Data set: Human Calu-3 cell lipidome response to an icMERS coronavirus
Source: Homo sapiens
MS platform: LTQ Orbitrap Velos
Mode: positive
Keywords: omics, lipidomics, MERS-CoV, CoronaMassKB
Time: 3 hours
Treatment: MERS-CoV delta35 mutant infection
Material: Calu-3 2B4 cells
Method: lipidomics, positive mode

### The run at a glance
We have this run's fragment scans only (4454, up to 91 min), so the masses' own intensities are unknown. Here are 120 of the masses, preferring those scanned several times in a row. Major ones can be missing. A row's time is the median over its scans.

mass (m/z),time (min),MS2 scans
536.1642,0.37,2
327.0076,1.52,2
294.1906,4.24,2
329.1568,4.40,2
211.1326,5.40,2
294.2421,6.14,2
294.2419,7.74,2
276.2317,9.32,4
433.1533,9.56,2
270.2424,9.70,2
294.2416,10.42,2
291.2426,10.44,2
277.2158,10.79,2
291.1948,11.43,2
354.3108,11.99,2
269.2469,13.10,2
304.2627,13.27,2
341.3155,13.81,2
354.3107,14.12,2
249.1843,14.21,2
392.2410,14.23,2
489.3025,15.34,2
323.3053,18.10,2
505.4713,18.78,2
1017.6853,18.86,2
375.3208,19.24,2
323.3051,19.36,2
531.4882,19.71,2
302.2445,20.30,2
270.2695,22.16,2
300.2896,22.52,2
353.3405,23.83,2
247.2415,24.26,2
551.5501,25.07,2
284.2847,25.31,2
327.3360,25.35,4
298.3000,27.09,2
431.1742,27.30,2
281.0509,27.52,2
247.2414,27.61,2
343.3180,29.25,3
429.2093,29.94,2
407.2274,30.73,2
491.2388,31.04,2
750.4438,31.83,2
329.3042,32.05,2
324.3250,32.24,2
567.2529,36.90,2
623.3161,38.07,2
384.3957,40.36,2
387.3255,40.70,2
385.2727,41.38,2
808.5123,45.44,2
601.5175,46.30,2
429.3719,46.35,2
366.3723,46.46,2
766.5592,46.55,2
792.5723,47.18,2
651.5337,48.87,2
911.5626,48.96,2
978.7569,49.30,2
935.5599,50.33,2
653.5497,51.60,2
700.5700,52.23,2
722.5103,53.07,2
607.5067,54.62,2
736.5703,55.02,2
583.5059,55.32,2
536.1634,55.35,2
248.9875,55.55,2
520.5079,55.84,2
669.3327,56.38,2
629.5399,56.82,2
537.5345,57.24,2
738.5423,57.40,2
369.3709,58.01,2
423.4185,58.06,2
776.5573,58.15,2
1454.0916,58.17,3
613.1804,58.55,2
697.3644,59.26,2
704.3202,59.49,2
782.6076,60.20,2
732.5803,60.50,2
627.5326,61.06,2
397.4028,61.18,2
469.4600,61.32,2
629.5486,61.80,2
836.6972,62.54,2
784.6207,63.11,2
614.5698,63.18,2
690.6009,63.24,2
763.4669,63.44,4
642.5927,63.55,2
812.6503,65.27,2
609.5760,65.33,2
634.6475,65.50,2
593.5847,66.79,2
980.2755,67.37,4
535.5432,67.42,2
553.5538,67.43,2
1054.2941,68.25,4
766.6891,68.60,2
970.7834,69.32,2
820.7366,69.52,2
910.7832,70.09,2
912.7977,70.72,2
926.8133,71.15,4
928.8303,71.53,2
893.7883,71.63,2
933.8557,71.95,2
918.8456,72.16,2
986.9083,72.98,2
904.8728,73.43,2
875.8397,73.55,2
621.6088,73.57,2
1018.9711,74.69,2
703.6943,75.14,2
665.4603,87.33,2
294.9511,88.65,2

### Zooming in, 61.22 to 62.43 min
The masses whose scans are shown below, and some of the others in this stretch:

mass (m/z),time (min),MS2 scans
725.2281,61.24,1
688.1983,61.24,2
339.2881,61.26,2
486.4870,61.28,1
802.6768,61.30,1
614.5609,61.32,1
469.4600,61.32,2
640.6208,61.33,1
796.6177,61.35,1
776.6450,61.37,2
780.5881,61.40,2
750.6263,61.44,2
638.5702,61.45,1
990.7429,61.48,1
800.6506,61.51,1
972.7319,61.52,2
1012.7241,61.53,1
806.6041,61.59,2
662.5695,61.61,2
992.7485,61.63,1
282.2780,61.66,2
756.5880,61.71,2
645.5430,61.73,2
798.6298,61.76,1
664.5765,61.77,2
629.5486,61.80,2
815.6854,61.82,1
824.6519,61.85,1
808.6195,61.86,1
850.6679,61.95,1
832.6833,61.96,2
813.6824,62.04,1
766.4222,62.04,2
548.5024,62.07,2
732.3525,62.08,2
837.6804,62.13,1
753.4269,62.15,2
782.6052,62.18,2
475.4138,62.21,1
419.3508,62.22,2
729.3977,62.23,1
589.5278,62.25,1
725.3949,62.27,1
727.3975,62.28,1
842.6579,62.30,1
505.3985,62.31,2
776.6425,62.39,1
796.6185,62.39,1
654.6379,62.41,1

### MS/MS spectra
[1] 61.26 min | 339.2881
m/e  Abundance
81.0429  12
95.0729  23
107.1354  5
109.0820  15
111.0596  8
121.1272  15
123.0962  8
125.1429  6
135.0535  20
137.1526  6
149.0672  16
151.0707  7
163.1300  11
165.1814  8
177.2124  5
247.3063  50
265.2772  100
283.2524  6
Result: The ion is C21H39O3+. A better scan would help confirm this.

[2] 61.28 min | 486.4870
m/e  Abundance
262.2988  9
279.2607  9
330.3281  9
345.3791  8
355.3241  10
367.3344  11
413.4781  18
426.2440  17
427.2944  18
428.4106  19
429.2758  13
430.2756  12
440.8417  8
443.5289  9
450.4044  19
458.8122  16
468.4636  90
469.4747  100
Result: Ion formula probably C30H64NO3+.

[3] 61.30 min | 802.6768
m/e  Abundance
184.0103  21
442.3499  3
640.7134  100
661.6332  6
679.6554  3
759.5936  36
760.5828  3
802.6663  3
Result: The ion is C46H92NO9+. A better scan would help confirm this.

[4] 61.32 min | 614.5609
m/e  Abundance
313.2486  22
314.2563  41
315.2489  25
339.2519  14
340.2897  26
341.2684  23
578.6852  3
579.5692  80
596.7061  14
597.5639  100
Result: Ion formula probably C37H74NO5+. The selected precursor is its M+2 isotope peak.

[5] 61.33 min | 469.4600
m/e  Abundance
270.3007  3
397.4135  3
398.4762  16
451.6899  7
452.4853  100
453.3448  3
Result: Ion formula probably C30H61O3+. A better scan would help confirm this. Much of the strong signal is not assigned to this ion.

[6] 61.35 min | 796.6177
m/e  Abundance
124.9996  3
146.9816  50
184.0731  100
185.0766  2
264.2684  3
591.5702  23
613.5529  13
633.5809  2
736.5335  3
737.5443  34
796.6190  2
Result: Ion formula probably C44H88NNaO7P+. Likely class: Glycerophospholipids.
Peak assignments: 796.6190: C44H88NNaO7P+ (precursor); 737.5443: C41H79NaO7P+ (loss of C3H9N); 591.5702: C39H75O3+; 146.9816: C2H5NaO4P+

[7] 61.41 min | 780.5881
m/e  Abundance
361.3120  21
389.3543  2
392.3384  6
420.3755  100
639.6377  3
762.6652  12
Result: The ion is C45H83NO7P+. Likely class: Glycerophospholipids. A better scan would help confirm this.

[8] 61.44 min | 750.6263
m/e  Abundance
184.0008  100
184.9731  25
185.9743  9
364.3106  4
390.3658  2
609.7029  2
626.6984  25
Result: Ion formula probably C42H87NO7P+. The selected precursor is its M+2 isotope peak.

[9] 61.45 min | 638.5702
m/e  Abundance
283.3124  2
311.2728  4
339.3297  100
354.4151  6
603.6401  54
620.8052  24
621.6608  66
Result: The ion is C39H76NO5+. A better scan would help confirm this. Much of the strong signal is not assigned to this ion.

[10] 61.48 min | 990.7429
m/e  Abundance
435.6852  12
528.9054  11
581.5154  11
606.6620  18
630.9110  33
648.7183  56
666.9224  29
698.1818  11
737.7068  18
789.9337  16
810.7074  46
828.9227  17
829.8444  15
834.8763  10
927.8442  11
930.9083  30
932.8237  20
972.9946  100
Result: Ion formula probably C54H104NO14+. This ion alone may not settle the call.

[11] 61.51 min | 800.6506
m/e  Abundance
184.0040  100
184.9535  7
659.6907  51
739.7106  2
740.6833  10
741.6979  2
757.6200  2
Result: Ion formula probably C46H91NO7P+. A better scan would help confirm this.

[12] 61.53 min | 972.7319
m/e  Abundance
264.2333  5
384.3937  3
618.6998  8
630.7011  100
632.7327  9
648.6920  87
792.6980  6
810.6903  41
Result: The ion is C54H102NO13+. Likely class: Sphingolipids. A better scan would help confirm this.

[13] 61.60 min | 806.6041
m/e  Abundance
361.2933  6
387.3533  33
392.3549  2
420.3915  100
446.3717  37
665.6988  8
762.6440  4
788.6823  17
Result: Ion formula probably C47H85NO7P+. A better scan would help confirm this.

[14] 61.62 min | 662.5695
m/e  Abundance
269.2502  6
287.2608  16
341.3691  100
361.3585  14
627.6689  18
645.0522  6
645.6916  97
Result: Ion formula probably C41H76NO5+. A better scan would help confirm this. Much of the strong signal is not assigned to this ion.

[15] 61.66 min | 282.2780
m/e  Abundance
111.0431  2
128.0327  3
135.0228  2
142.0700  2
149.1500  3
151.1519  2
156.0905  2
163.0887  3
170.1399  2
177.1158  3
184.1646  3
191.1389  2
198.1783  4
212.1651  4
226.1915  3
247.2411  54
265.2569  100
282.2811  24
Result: Ion formula probably C18H36NO+. Much of the strong signal is not assigned to this ion.

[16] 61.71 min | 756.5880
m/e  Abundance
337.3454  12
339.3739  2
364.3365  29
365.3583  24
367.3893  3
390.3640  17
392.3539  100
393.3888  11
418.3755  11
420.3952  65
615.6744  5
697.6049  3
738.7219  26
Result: The ion is C43H83NO7P+. A better scan would help confirm this.

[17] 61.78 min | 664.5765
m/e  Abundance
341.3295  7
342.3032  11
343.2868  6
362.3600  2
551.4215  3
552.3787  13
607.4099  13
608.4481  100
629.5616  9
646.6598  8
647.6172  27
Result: Ion formula probably C41H76NO5+. The selected precursor is its M+2 isotope peak.

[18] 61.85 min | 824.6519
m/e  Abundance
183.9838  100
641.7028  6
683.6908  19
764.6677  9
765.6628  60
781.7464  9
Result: Ion formula probably C48H91NO7P+. A better scan would help confirm this. Much of the strong signal is not assigned to this ion.

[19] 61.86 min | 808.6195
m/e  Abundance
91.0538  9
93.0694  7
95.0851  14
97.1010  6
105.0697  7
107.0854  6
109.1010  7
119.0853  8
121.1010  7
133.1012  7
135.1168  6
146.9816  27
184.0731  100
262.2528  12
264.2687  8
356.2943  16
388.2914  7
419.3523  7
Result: Ion formula probably C47H87NO7P+.
Peak assignments: 419.3523: C27H47O3+; 356.2943: C24H38NO+; 264.2687: C18H34N+; 262.2528: C18H32N+; 184.0731: C5H15NO4P+; 135.1168: C10H15+; 133.1012: C10H13+; 121.1010: C9H13+; 119.0853: C9H11+; 109.1010: C8H13+; 107.0854: C8H11+; 105.0697: C8H9+; 97.1010: C7H13+; 95.0851: C7H11+; 93.0694: C7H9+; 91.0538: C7H7+

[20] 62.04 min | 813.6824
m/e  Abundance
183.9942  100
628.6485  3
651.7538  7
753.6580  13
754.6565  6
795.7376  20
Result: Ion formula probably C47H94N2O6P+. A better scan would help confirm this.

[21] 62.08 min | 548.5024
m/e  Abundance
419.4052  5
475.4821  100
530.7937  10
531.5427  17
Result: The ion is C35H66NO3+. A better scan would help confirm this. Much of the strong signal is not assigned to this ion.

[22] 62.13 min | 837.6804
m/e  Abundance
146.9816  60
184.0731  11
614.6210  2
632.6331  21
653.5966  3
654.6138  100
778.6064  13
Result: Probably SM 42:1;O2, C47H95N2O6P, as [M+Na]+.
Peak assignments: 778.6064: C44H86NNaO6P+ (loss of C3H9N); 654.6138: C42H81NNaO2+ (loss of C5H14NO4P); 632.6331: C42H82NO2+; 146.9816: C2H5NaO4P+

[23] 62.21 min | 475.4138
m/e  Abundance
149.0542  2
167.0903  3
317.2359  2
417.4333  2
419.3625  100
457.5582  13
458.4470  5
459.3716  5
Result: Ion formula probably C31H55O3+. A better scan would help confirm this. Much of the strong signal is not assigned to this ion.

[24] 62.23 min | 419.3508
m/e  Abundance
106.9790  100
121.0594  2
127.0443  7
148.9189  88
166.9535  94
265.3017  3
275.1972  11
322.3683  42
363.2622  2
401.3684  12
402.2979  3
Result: The ion is C27H47O3+. A better scan would help confirm this. Much of the strong signal is not assigned to this ion.

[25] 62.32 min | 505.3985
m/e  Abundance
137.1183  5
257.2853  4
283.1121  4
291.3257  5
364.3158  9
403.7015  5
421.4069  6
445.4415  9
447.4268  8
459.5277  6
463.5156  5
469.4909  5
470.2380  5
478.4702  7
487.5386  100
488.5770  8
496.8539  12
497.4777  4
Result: Ion formula probably C30H53N2O4+. A better scan would help confirm this.

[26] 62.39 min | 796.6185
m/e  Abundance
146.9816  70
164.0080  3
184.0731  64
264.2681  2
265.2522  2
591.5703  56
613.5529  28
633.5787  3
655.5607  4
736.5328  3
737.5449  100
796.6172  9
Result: Ion formula probably C44H88NNaO7P+. Likely class: Glycerophospholipids.
Peak assignments: 796.6172: C44H88NNaO7P+ (precursor); 737.5449: C41H79NaO7P+ (loss of C3H9N); 591.5703: C39H75O3+; 146.9816: C2H5NaO4P+

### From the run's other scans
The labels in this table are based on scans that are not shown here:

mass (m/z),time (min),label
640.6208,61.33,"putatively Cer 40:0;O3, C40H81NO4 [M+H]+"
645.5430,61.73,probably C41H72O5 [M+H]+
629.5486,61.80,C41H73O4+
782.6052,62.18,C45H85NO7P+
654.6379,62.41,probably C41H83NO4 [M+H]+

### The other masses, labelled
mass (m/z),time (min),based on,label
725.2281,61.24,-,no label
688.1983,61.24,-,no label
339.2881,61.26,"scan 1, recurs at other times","probably C21H39O3+ (perhaps background, or a peak's tail)"
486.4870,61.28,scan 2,tentatively C30H64NO3+
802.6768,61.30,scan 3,probably C46H92NO9+
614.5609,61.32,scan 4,perhaps an isotope peak of C37H74NO5+
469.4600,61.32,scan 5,tentatively C30H61O3+ (the spectrum may be mixed)
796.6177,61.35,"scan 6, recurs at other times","tentatively C44H88NNaO7P+ (perhaps background, or a peak's tail)"
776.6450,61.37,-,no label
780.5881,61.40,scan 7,probably C45H83NO7P+
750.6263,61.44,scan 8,perhaps an isotope peak of C42H87NO7P+
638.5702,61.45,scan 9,probably C39H76NO5+ (the spectrum may be mixed)
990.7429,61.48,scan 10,tentatively C54H104NO14+
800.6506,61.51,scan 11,tentatively C46H91NO7P+
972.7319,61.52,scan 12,probably C54H102NO13+
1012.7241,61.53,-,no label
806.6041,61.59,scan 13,tentatively C47H85NO7P+
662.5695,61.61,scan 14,tentatively C41H76NO5+ (the spectrum may be mixed)
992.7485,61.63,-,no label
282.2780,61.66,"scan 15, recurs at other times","tentatively C18H36NO+ (the spectrum may be mixed) (perhaps background, or a peak's tail)"
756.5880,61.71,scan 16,probably C43H83NO7P+
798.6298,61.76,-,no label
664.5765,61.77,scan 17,perhaps an isotope peak of C41H76NO5+
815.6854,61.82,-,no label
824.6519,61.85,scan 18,tentatively C48H91NO7P+ (the spectrum may be mixed)
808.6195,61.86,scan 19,tentatively C47H87NO7P+
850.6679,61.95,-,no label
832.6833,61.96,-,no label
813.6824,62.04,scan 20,tentatively C47H94N2O6P+
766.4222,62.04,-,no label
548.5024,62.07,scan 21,probably C35H66NO3+ (the spectrum may be mixed)
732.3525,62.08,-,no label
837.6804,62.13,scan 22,"likely SM 42:1;O2, C47H95N2O6P [M+Na]+"
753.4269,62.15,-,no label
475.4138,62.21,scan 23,tentatively C31H55O3+ (the spectrum may be mixed)
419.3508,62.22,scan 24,probably C27H47O3+ (the spectrum may be mixed)
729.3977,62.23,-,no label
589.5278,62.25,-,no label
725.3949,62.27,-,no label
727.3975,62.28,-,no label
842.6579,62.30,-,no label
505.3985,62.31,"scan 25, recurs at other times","tentatively C30H53N2O4+ (perhaps background, or a peak's tail)"
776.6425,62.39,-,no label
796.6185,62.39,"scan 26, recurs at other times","tentatively C44H88NNaO7P+ (perhaps background, or a peak's tail)"